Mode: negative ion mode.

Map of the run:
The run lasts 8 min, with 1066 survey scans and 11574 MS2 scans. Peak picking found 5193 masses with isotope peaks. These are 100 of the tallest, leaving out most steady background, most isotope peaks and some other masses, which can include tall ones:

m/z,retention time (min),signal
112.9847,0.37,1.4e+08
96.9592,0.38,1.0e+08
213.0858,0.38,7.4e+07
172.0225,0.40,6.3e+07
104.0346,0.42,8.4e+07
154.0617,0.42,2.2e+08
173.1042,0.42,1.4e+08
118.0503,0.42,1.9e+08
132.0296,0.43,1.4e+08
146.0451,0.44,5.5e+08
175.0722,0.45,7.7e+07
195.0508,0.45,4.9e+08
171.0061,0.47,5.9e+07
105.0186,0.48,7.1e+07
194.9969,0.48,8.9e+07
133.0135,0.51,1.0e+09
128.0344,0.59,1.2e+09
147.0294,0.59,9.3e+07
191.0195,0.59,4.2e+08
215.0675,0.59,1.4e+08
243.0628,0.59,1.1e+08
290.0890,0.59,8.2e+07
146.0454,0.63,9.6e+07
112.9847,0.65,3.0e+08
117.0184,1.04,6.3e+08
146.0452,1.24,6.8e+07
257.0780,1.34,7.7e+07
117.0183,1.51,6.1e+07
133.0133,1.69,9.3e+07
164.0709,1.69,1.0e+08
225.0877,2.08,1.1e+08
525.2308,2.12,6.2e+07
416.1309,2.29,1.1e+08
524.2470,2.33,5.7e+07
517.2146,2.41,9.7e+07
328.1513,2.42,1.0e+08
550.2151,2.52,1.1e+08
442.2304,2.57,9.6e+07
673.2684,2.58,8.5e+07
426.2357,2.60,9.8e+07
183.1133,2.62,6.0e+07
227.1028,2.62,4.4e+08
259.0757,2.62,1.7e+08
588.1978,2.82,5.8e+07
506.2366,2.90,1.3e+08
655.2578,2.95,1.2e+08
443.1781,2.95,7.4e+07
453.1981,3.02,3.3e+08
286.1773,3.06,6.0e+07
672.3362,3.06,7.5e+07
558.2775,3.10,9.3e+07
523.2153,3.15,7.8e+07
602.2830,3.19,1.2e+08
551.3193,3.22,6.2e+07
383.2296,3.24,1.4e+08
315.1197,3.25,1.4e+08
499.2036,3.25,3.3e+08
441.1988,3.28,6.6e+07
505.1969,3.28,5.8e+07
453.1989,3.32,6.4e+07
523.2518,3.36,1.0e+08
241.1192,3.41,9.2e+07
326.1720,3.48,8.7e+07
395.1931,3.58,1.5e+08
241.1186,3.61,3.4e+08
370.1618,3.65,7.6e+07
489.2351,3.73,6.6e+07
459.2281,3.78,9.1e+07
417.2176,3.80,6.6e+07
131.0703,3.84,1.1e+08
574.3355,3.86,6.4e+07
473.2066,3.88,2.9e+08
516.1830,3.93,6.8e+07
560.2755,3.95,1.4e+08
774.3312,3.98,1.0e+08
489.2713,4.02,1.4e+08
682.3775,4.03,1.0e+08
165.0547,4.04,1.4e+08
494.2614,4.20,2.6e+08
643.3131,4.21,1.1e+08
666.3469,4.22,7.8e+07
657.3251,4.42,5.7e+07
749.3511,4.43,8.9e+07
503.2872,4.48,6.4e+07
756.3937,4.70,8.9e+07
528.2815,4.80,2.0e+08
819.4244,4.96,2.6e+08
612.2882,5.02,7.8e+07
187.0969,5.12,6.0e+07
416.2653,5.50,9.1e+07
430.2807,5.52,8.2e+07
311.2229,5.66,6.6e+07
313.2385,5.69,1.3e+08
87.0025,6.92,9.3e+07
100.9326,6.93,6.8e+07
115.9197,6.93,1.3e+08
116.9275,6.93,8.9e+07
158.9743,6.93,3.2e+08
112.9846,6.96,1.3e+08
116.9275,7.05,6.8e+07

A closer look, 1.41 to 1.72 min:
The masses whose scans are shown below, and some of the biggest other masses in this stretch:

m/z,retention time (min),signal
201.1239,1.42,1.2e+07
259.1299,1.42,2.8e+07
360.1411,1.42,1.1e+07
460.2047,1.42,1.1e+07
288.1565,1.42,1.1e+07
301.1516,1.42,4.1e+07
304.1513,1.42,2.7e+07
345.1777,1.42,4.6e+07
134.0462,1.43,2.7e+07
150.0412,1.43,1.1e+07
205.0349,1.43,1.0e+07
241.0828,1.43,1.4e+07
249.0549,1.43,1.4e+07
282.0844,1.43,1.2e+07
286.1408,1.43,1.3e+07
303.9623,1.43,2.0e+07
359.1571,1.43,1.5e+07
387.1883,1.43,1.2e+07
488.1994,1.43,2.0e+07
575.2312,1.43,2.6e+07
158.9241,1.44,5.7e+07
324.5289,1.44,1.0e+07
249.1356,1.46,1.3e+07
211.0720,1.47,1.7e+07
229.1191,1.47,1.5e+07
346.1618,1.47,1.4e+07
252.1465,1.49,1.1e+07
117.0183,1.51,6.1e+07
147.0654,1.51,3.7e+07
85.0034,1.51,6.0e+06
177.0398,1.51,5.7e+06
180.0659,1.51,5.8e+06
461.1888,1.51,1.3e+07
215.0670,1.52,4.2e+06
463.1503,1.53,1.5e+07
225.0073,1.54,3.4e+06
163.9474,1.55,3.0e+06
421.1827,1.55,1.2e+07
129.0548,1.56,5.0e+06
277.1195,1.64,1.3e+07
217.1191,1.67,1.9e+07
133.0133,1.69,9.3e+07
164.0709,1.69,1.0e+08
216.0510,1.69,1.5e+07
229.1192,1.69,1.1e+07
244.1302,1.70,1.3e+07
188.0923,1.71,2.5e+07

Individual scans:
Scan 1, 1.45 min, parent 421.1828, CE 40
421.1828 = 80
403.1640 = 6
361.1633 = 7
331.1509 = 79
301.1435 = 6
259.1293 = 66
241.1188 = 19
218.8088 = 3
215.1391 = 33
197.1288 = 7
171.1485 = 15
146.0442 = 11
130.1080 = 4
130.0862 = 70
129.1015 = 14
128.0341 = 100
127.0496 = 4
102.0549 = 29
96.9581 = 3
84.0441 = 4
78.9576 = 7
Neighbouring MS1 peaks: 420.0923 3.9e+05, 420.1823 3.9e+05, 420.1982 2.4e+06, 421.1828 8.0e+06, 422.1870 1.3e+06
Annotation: C17H29N2O10-; most likely C17H30N2O10 as [M-H]-. No structure assigned.
Ranked candidates for C17H30N2O10 [M-H]-:
- N-Fructosyl isoleucylglutamate, CCC(C)C(NCC1(O)OCC(O)C(O)C1O)C(=O)NC(CCC(=O)O)C(=O)O: 9%
- CC(C)CC(NCC(=O)C(O)C(O)C(O)CO)C(=O)NC(CCC(=O)O)C(=O)O (in silico): 6%
- CCC(C)C(NCC(=O)C(O)C(O)C(O)CO)C(=O)NC(CCC(=O)O)C(=O)O (in silico): 4%
- CCC(C)C(NC1(CO)OCC(O)C(O)C1O)C(=O)NC(CCC(=O)O)C(=O)O: 4%
- something else: 77%
Annotated peaks:
- 102.0549 C4H8NO2-
- 128.0341 C5H6NO3-
- 129.1015 C6H13N2O-
- 130.0862 C6H12NO2-
- 146.0442 C5H8NO4-
- 171.1485 C9H19N2O-
- 197.1288 C10H17N2O2-
- 215.1391 C10H19N2O3-
- 241.1188 C11H17N2O4- (loss of C6H12O6)
- 259.1293 C11H19N2O5- (loss of C6H10O5)
- 331.1509 C14H23N2O7- (loss of C3H6O3)
- 421.1828 precursor

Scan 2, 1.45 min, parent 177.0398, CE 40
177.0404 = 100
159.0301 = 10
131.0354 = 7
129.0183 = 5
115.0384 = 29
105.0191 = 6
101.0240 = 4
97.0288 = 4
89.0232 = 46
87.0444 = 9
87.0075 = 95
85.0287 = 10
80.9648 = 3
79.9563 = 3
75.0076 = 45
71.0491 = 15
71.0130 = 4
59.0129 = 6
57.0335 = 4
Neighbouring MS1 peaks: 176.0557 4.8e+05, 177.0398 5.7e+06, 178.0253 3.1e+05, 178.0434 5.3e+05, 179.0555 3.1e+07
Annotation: Ion formula C6H9O6-; adduct and structure open.
Annotated peaks:
- 57.0335 C3H5O- (loss of C3H4O5)
- 59.0129 C2H3O2- (loss of C4H6O4)
- 71.0130 C3H3O2- (loss of C3H6O4)
- 71.0491 C4H7O- (loss of C2H2O5)
- 75.0076 C2H3O3- (loss of C4H6O3)
- 85.0287 C4H5O2- (loss of C2H4O4)
- 87.0075 C3H3O3- (loss of C3H6O3)
- 87.0444 C4H7O2- (loss of C2H2O4)
- 89.0232 C3H5O3- (loss of C3H4O3)
- 101.0240 C4H5O3- (loss of C2H4O3)
- 105.0191 C3H5O4- (loss of C3H4O2)
- 115.0384 C5H7O3- (loss of CH2O3)
- 129.0183 C5H5O4- (loss of CH4O2)
- 177.0404 precursor

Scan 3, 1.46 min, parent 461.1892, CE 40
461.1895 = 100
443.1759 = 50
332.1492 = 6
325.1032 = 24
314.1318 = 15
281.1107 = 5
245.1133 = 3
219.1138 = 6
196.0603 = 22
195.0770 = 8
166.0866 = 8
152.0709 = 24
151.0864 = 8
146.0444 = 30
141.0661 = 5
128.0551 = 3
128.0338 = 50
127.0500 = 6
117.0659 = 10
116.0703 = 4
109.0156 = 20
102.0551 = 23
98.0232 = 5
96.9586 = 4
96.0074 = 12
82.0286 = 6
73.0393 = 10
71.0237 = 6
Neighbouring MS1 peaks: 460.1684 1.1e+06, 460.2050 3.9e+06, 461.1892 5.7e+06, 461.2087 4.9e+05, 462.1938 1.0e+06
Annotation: Mass differences fit H2O to 443.1759. Small ions: 116.0703 C5H10NO2-, 102.0551 C4H8NO2-, 73.0393 C2H5N2O-, 71.0237 C2H3N2O-. Candidate ion formulas, none certain: C18H29N4O10-, score 0.47; C23H29N2O8-, score 0.13; C19H25N8O6-, score 0.10.

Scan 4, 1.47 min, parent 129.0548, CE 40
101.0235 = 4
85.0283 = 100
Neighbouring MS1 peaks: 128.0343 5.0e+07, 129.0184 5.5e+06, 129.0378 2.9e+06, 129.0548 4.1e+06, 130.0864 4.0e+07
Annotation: Ion formula C6H9O3-; adduct and structure open.
Annotated peaks:
- 85.0283 C4H5O2- (loss of C2H4O)

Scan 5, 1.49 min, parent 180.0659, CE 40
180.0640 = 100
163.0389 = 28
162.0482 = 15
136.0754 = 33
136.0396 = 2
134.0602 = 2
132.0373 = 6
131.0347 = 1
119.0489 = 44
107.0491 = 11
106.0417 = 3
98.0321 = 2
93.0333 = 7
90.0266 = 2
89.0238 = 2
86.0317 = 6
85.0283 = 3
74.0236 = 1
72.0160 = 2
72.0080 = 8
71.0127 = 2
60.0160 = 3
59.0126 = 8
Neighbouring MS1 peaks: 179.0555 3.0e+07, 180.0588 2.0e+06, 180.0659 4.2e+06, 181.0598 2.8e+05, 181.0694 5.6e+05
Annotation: [M-H]- of C9H11NO3. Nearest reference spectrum Tyrosine, NC(Cc1ccc(O)cc1)C(=O)O; the fit is partial, so an isomer is as likely. Ambiguous: 3-Hydroxyphenylalanine (NC(Cc1cccc(O)c1)C(=O)O) fits too.
Annotated peaks:
- 59.0126 C2H3O2- (loss of C7H7NO)
- 72.0080 C2H2NO2- (loss of C7H8O)
- 74.0236 C2H4NO2- (loss of C7H6O)
- 93.0333 C6H5O- (loss of C3H5NO2)
- 107.0491 C7H7O- (loss of C2H3NO2)
- 119.0489 C8H7O- (loss of CH3NO2)
- 134.0602 C8H8NO- (loss of CH2O2)
- 136.0754 C8H10NO- (loss of CO2)
- 163.0389 C9H7O3- (loss of NH3)
- 180.0640 precursor

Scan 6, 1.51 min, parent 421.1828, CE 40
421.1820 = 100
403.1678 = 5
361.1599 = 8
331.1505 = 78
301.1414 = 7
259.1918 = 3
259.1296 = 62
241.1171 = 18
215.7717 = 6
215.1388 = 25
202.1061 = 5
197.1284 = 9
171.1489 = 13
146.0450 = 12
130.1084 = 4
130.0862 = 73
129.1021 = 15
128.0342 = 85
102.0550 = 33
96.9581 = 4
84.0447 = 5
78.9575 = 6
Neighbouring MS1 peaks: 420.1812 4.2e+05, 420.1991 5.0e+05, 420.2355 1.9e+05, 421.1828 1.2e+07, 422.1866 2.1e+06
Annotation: C17H29N2O10-; most likely C17H30N2O10 as [M-H]-. No structure assigned.
Ranked candidates for C17H30N2O10 [M-H]-:
- N-Fructosyl isoleucylglutamate, CCC(C)C(NCC1(O)OCC(O)C(O)C1O)C(=O)NC(CCC(=O)O)C(=O)O: 9%
- CC(C)CC(NCC(=O)C(O)C(O)C(O)CO)C(=O)NC(CCC(=O)O)C(=O)O (in silico): 6%
- CCC(C)C(NCC(=O)C(O)C(O)C(O)CO)C(=O)NC(CCC(=O)O)C(=O)O (in silico): 4%
- CCC(C)C(NC1(CO)OCC(O)C(O)C1O)C(=O)NC(CCC(=O)O)C(=O)O: 4%
- something else: 77%
Annotated peaks:
- 84.0447 C4H6NO-
- 102.0550 C4H8NO2-
- 128.0342 C5H6NO3-
- 129.1021 C6H13N2O-
- 130.0862 C6H12NO2-
- 146.0450 C5H8NO4-
- 171.1489 C9H19N2O-
- 197.1284 C10H17N2O2-
- 202.1061 C9H16NO4-
- 215.1388 C10H19N2O3-
- 241.1171 C11H17N2O4- (loss of C6H12O6)
- 259.1296 C11H19N2O5- (loss of C6H10O5)
- 331.1505 C14H23N2O7- (loss of C3H6O3)
- 361.1599 C15H25N2O8- (loss of C2H4O2)
- 403.1678 C17H27N2O9- (loss of H2O)
- 421.1820 precursor

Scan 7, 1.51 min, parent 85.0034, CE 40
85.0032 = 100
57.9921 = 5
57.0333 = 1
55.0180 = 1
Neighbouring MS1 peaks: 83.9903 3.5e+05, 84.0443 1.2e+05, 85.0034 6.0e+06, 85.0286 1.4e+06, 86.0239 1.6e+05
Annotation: C2HN2O2-; most likely C2H2N2O2 as [M-H]-. No structure assigned.
Ranked candidates for C2H2N2O2 [M-H]-:
- 1-cyano-N-hydroxyformamide, N#CC(=O)NO: 15%
- 1,2,4-oxadiazol-3-one, O=c1nco[nH]1: 6%
- 1,2,5-oxadiazol-3-one, Oc1cnon1 (in silico): 3%
- something else: 76%
Annotated peaks:
- 57.9921 CNO2- (loss of HCN)
- 85.0032 precursor

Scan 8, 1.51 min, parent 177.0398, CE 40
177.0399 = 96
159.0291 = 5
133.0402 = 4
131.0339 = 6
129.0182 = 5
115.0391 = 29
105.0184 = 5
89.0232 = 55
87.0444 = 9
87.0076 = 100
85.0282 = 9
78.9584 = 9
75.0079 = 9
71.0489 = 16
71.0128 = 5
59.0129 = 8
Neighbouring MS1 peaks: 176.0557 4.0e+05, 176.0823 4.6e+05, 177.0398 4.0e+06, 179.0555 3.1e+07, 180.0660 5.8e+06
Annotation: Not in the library, but it fragments like Citramalic acid (CC(O)(CC(=O)O)C(=O)O) offset by +30.0106 = +CH2O. 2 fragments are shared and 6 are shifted. That gives C6H10O6 ([M-H]-). The link is tentative.
Annotated peaks:
- 59.0129 C2H3O2- (loss of C4H6O4)
- 71.0128 C3H3O2- (loss of C3H6O4)
- 71.0489 C4H7O- (loss of C2H2O5)
- 75.0079 C2H3O3- (loss of C4H6O3)
- 85.0282 C4H5O2- (loss of C2H4O4)
- 87.0076 C3H3O3- (loss of C3H6O3)
- 87.0444 C4H7O2- (loss of C2H2O4)
- 89.0232 C3H5O3- (loss of C3H4O3)
- 115.0391 C5H7O3- (loss of CH2O3)
- 129.0182 C5H5O4- (loss of CH4O2)
- 159.0291 C6H7O5- (loss of H2O)
- 177.0399 precursor

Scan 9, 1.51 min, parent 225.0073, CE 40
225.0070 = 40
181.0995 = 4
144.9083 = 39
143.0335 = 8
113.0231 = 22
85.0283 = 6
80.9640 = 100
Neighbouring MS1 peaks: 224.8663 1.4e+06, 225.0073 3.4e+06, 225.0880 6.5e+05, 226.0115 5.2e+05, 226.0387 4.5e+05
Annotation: C6H9O7S-; most likely C6H10O7S as [M-H]-. No structure assigned.
Annotated peaks:
- 80.9640 HO3S- (loss of C6H8O4)
- 85.0283 C4H5O2- (loss of C2H4O5S)
- 113.0231 C5H5O3- (loss of CH4O4S)
- 143.0335 C6H7O4- (loss of H2O3S)
- 225.0070 precursor

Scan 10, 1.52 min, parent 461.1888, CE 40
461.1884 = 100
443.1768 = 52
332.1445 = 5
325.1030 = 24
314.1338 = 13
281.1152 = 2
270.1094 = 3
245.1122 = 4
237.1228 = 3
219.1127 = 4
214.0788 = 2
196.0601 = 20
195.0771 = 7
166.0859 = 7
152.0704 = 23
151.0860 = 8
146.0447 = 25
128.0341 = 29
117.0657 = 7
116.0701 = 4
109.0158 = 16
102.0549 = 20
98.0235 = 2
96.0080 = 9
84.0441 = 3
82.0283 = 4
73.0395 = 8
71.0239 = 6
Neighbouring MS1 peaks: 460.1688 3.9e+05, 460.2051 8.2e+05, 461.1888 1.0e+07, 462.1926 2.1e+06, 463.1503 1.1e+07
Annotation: Mass differences fit H2O to 443.1768. Candidate ion formulas, none certain: C18H29N4O10-, score 0.57; C23H29N2O8-, score 0.13; C19H25N8O6-, score 0.12. The first would be C18H30N4O10 as [M-H]-. Assuming C18H29N4O10-: fragment formulas: 443.1768 C18H27N4O9-, 332.1445 C13H22N3O7-, 325.1030 C14H17N2O7-, 314.1338 C13H20N3O6-, 245.1122 C10H17N2O5-, 237.1228 C12H17N2O3-, 219.1127 C12H15N2O2-, 196.0601 C9H10NO4-, 195.0771 C9H11N2O3-, 166.0859 C9H12NO2-, 152.0704 C8H10NO2-, 151.0860 C8H11N2O-, 146.0447 C5H8NO4-, 128.0341 C5H6NO3-, 117.0657 C4H9N2O2-, 116.0701 C5H10NO2-, 102.0549 C4H8NO2-, 98.0235 C4H4NO2-, 96.0080 C4H2NO2-, 84.0441 C4H6NO-, 82.0283 C4H4NO-, 73.0395 C2H5N2O-, 71.0239 C2H3N2O-.

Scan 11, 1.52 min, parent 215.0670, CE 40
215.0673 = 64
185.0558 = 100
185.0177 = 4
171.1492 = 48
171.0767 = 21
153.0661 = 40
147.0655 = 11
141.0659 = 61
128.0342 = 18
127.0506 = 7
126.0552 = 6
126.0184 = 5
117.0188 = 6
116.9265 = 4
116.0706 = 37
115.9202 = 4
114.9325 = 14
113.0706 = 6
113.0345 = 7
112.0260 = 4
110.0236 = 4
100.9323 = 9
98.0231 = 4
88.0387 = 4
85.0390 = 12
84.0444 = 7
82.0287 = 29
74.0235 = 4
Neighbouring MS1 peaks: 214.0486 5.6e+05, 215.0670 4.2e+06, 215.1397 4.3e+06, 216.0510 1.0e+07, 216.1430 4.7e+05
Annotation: Tentatively O=C1CCC(C(=O)NC(CO)C(=O)O)N1 or a related isomer (C8H12N2O5, [M-H]-). The spectrum may be mixed.
Annotated peaks:
- 82.0287 C4H4NO- (loss of C4H7NO4)
- 84.0444 C4H6NO- (loss of C4H5NO4)
- 85.0390 C3H5N2O- (loss of C5H6O4)
- 88.0387 C3H6NO2- (loss of C5H5NO3)
- 98.0231 C4H4NO2- (loss of C4H7NO3)
- 113.0345 C4H5N2O2- (loss of C4H6O3)
- 113.0706 C5H9N2O- (loss of C3H2O4)
- 116.0706 C5H10NO2- (loss of C3HNO3)
- 117.0188 C4H5O4- (loss of C4H6N2O)
- 126.0184 C5H4NO3- (loss of C3H7NO2)
- 126.0552 C6H8NO2- (loss of C2H3NO3)
- 127.0506 C5H7N2O2- (loss of C3H4O3)
- 128.0342 C5H6NO3- (loss of C3H5NO2)
- 141.0659 C6H9N2O2- (loss of C2H2O3)
- 147.0655 C6H11O4- (loss of C2N2O)
- 153.0661 C7H9N2O2- (loss of CH2O3)
- 171.0767 C7H11N2O3- (loss of CO2)
- 185.0177 C6H5N2O5- (loss of C2H6)
- 185.0558 C7H9N2O4- (loss of CH2O)
- 215.0673 precursor

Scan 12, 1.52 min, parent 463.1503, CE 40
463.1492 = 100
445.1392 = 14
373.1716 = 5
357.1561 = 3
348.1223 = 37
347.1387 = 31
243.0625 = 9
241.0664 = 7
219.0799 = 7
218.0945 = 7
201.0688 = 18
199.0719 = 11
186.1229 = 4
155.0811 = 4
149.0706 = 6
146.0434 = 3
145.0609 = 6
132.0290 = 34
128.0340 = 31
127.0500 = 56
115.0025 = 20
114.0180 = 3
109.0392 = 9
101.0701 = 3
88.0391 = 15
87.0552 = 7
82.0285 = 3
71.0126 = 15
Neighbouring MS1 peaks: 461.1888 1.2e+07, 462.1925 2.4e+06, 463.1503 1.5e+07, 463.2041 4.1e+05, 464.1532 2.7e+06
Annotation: Mass differences fit H2O to 445.1392. Candidate ion formulas, none certain: C25H23N2O7-, score 0.53; C17H27N4O9S-, score 0.44. The first would be C25H24N2O7 as [M-H]-. Assuming C25H23N2O7-: peaks explained: 445.1392 C25H21N2O6-, 357.1561 C23H21N2O2-, 348.1223 C21H18NO4-, 347.1387 C21H19N2O3-, 243.0625 C14H11O4-, 219.0799 C16H11O-, 218.0945 C16H12N-, 201.0688 C16H9-, 199.0719 C8H11N2O4-, 155.0811 C7H11N2O2-, 149.0706 C8H9N2O-, 146.0434 C5H8NO4-, 145.0609 C5H9N2O3-, 132.0290 C4H6NO4-, 128.0340 C5H6NO3-, 127.0500 C5H7N2O2-, 115.0025 C4H3O4-, 114.0180 C4H4NO3-, 109.0392 C5H5N2O-, 101.0701 C4H9N2O-, 88.0391 C3H6NO2-, 87.0552 C3H7N2O-, 82.0285 C4H4NO-, 71.0126 C3H3O2-.

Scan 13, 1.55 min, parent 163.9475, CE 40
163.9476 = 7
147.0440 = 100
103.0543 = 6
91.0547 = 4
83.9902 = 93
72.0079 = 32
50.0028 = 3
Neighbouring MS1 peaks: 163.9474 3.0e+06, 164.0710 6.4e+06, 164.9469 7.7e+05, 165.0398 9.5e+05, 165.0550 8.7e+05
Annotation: Mass differences fit SO3 to 83.9902. The spectrum may be mixed.

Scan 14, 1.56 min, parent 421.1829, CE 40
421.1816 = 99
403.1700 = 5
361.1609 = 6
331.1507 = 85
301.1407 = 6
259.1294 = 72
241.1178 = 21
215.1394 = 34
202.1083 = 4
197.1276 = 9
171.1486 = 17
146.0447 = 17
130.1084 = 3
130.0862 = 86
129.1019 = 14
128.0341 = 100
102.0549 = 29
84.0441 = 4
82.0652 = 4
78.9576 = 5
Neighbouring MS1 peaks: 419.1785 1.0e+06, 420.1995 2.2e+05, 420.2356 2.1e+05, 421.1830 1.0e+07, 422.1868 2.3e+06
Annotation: C17H29N2O10-; most likely C17H30N2O10 as [M-H]-. No structure assigned.
Ranked candidates for C17H30N2O10 [M-H]-:
- N-Fructosyl isoleucylglutamate, CCC(C)C(NCC1(O)OCC(O)C(O)C1O)C(=O)NC(CCC(=O)O)C(=O)O: 9%
- CC(C)CC(NCC(=O)C(O)C(O)C(O)CO)C(=O)NC(CCC(=O)O)C(=O)O (in silico): 6%
- CCC(C)C(NCC(=O)C(O)C(O)C(O)CO)C(=O)NC(CCC(=O)O)C(=O)O (in silico): 4%
- CCC(C)C(NC1(CO)OCC(O)C(O)C1O)C(=O)NC(CCC(=O)O)C(=O)O: 4%
- something else: 77%
Annotated peaks:
- 102.0549 C4H8NO2-
- 128.0341 C5H6NO3-
- 129.1019 C6H13N2O-
- 130.0862 C6H12NO2-
- 146.0447 C5H8NO4-
- 171.1486 C9H19N2O-
- 197.1276 C10H17N2O2-
- 202.1083 C9H16NO4-
- 215.1394 C10H19N2O3-
- 241.1178 C11H17N2O4- (loss of C6H12O6)
- 259.1294 C11H19N2O5- (loss of C6H10O5)
- 331.1507 C14H23N2O7- (loss of C3H6O3)
- 361.1609 C15H25N2O8- (loss of C2H4O2)
- 403.1700 C17H27N2O9- (loss of H2O)
- 421.1816 precursor

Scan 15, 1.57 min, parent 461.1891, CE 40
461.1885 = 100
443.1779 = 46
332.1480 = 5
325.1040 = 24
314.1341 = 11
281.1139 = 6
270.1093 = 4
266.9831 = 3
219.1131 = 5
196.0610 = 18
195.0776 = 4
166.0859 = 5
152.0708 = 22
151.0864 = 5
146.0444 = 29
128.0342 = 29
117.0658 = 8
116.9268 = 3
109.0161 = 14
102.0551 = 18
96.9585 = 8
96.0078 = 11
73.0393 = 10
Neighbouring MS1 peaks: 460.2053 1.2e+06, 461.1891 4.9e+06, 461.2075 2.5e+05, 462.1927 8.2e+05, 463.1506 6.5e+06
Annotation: Mass differences fit H2O to 443.1779. Small ions: 128.0342 C5H6NO3-, 102.0551 C4H8NO2-, 73.0393 C2H5N2O-. Candidate ion formulas, none certain: C18H29N4O10-, score 0.42; C23H29N2O8-, score 0.15.

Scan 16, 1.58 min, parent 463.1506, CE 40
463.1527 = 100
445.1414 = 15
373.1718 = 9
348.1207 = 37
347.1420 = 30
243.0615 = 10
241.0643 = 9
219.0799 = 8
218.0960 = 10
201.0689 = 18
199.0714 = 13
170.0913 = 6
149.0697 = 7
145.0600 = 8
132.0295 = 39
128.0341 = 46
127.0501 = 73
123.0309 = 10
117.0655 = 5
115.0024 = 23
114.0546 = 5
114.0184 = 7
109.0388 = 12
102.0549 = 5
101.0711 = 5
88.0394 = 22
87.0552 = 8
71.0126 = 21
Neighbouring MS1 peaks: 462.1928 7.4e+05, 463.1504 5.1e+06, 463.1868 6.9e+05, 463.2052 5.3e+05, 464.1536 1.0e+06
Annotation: C16H26F3N2O10-; most likely C14H26N2O8 as [M+CF3COO]-. No structure assigned. Another ion of the same compound would help confirm this.
Annotated peaks:
- 71.0126 C3H3O2-
- 87.0552 C3H7N2O-
- 88.0394 C3H6NO2-
- 101.0711 C4H9N2O-
- 102.0549 C4H8NO2-
- 109.0388 C5H5N2O-
- 114.0184 C4H4NO3-
- 114.0546 C5H8NO2-
- 115.0024 C4H3O4-
- 117.0655 C4H9N2O2-
- 132.0295 C4H6NO4-
- 145.0600 C5H9N2O3-
- 149.0697 C8H9N2O-
- 445.1414 C16H24F3N2O9- (loss of H2O)
- 463.1527 precursor

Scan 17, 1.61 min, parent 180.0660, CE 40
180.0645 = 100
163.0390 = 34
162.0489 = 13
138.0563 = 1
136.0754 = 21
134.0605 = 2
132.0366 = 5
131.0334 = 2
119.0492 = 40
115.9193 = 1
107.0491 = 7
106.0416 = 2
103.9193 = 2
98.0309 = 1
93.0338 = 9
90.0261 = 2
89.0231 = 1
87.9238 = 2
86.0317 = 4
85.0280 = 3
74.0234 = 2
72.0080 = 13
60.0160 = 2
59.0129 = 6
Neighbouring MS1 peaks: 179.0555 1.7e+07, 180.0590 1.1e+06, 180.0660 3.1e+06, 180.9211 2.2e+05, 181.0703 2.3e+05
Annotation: Tentative: Tyrosine (C9H11NO3, [M-H]-), NC(Cc1ccc(O)cc1)C(=O)O, or a close isomer. Ambiguous: 3-Hydroxyphenylalanine (NC(Cc1cccc(O)c1)C(=O)O) fits too.
Annotated peaks:
- 59.0129 C2H3O2- (loss of C7H7NO)
- 72.0080 C2H2NO2- (loss of C7H8O)
- 74.0234 C2H4NO2- (loss of C7H6O)
- 93.0338 C6H5O- (loss of C3H5NO2)
- 107.0491 C7H7O- (loss of C2H3NO2)
- 119.0492 C8H7O- (loss of CH3NO2)
- 134.0605 C8H8NO- (loss of CH2O2)
- 136.0754 C8H10NO- (loss of CO2)
- 163.0390 C9H7O3- (loss of NH3)
- 180.0645 precursor

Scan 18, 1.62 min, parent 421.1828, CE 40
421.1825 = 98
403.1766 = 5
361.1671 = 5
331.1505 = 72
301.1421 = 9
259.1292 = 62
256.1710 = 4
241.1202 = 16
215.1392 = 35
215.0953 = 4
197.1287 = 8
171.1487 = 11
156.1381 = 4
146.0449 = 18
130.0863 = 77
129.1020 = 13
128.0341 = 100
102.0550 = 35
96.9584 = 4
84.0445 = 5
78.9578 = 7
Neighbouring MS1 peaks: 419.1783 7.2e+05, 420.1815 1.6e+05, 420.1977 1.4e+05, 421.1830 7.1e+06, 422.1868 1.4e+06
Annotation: C17H29N2O10-; most likely C17H30N2O10 as [M-H]-. No structure assigned.
Ranked candidates for C17H30N2O10 [M-H]-:
- N-Fructosyl isoleucylglutamate, CCC(C)C(NCC1(O)OCC(O)C(O)C1O)C(=O)NC(CCC(=O)O)C(=O)O: 9%
- CC(C)CC(NCC(=O)C(O)C(O)C(O)CO)C(=O)NC(CCC(=O)O)C(=O)O (in silico): 6%
- CCC(C)C(NCC(=O)C(O)C(O)C(O)CO)C(=O)NC(CCC(=O)O)C(=O)O (in silico): 4%
- CCC(C)C(NC1(CO)OCC(O)C(O)C1O)C(=O)NC(CCC(=O)O)C(=O)O: 4%
- something else: 77%
Annotated peaks:
- 84.0445 C4H6NO-
- 102.0550 C4H8NO2-
- 128.0341 C5H6NO3-
- 129.1020 C6H13N2O-
- 130.0863 C6H12NO2-
- 146.0449 C5H8NO4-
- 171.1487 C9H19N2O-
- 197.1287 C10H17N2O2-
- 215.1392 C10H19N2O3-
- 241.1202 C16H17O2-
- 259.1292 C11H19N2O5- (loss of C6H10O5)
- 331.1505 C14H23N2O7- (loss of C3H6O3)
- 421.1825 precursor

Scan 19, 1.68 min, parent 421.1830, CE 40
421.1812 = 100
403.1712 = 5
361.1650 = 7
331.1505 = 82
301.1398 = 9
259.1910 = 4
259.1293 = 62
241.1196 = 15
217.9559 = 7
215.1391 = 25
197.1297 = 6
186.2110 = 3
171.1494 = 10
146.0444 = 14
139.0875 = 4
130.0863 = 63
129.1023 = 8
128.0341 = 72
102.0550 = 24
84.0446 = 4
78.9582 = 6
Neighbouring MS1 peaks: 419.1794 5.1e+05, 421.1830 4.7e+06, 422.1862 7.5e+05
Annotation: C17H29N2O10-; most likely C17H30N2O10 as [M-H]-. No structure assigned.
Ranked candidates for C17H30N2O10 [M-H]-:
- N-Fructosyl isoleucylglutamate, CCC(C)C(NCC1(O)OCC(O)C(O)C1O)C(=O)NC(CCC(=O)O)C(=O)O: 9%
- CC(C)CC(NCC(=O)C(O)C(O)C(O)CO)C(=O)NC(CCC(=O)O)C(=O)O (in silico): 6%
- CCC(C)C(NCC(=O)C(O)C(O)C(O)CO)C(=O)NC(CCC(=O)O)C(=O)O (in silico): 4%
- CCC(C)C(NC1(CO)OCC(O)C(O)C1O)C(=O)NC(CCC(=O)O)C(=O)O: 4%
- something else: 77%
Annotated peaks:
- 84.0446 C4H6NO-
- 102.0550 C4H8NO2-
- 128.0341 C5H6NO3-
- 129.1023 C6H13N2O-
- 130.0863 C6H12NO2-
- 139.0875 C7H11N2O-
- 146.0444 C5H8NO4-
- 171.1494 C9H19N2O-
- 215.1391 C10H19N2O3-
- 241.1196 C16H17O2-
- 259.1293 C11H19N2O5- (loss of C6H10O5)
- 259.1910 C14H27O4- (loss of C3H2N2O6)
- 301.1398 C13H21N2O6- (loss of C4H8O4)
- 331.1505 C14H23N2O7- (loss of C3H6O3)
- 403.1712 C17H27N2O9- (loss of H2O)
- 421.1812 precursor

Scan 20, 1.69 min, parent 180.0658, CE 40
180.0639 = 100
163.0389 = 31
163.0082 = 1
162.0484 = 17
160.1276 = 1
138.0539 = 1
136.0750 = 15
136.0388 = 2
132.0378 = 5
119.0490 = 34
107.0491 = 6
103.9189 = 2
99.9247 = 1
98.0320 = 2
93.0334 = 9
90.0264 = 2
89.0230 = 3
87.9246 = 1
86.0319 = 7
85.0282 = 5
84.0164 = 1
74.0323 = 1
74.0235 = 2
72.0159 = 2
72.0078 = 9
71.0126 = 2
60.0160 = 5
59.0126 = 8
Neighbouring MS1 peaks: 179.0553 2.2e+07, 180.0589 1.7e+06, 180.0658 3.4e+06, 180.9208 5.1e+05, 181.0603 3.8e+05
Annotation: Ion formula C9H10NO3-; adduct and structure open.
Annotated peaks:
- 59.0126 C2H3O2- (loss of C7H7NO)
- 71.0126 C3H3O2- (loss of C6H7NO)
- 72.0078 C2H2NO2- (loss of C7H8O)
- 74.0235 C2H4NO2- (loss of C7H6O)
- 85.0282 C4H5O2- (loss of C5H5NO)
- 89.0230 C3H5O3- (loss of C6H5N)
- 93.0334 C6H5O- (loss of C3H5NO2)
- 107.0491 C7H7O- (loss of C2H3NO2)
- 119.0490 C8H7O- (loss of CH3NO2)
- 136.0388 C7H6NO2- (loss of C2H4O)
- 136.0750 C8H10NO- (loss of CO2)
- 138.0539 C7H8NO2- (loss of C2H2O)
- 163.0389 C9H7O3- (loss of NH3)
- 180.0639 precursor

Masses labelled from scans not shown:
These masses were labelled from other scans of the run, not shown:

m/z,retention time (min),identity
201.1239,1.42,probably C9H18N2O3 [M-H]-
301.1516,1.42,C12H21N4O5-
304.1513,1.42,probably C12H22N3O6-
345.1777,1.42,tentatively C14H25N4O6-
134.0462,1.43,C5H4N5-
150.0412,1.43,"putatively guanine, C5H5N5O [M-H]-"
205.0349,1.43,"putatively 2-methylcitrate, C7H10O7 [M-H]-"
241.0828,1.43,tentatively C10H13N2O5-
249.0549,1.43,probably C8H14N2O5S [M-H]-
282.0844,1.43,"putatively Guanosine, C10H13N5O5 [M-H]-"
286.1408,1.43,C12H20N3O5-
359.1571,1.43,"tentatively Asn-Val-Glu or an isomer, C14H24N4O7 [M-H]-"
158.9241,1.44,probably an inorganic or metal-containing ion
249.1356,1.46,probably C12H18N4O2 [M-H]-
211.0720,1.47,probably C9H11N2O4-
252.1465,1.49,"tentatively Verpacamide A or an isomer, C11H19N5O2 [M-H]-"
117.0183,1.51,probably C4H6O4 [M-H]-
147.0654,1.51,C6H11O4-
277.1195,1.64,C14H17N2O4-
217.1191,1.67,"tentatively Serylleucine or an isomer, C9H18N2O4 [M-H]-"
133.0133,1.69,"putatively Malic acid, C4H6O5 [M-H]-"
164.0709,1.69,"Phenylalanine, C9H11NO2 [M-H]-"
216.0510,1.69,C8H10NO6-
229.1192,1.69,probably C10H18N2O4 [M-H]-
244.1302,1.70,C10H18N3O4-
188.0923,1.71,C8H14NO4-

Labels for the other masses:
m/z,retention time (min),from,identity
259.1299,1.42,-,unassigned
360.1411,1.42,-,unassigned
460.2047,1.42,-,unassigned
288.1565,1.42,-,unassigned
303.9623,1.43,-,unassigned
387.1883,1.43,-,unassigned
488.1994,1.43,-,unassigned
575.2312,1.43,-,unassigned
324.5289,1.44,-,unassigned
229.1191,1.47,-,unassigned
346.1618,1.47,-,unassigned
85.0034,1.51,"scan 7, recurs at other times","probably C2H2N2O2 [M-H]- (perhaps background, or a peak's tail)"
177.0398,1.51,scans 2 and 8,probably C6H10O6 [M-H]-
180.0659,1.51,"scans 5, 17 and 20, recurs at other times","tentatively Tyrosine or an isomer, C9H11NO3 [M-H]- (perhaps background, or a peak's tail)"
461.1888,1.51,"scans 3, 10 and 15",unassigned
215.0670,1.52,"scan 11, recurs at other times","tentatively O=C1CCC(C(=O)NC(CO)C(=O)O)N1 or an isomer, C8H12N2O5 [M-H]- (the spectrum may be mixed) (perhaps background, or a peak's tail)"
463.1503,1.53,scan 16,probably C14H26N2O8 [M+CF3COO]-
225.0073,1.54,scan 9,probably C6H10O7S [M-H]-
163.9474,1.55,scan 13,unassigned
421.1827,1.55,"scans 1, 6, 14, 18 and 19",probably C17H30N2O10 [M-H]-
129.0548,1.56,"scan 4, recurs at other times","C6H9O3- (perhaps background, or a peak's tail)"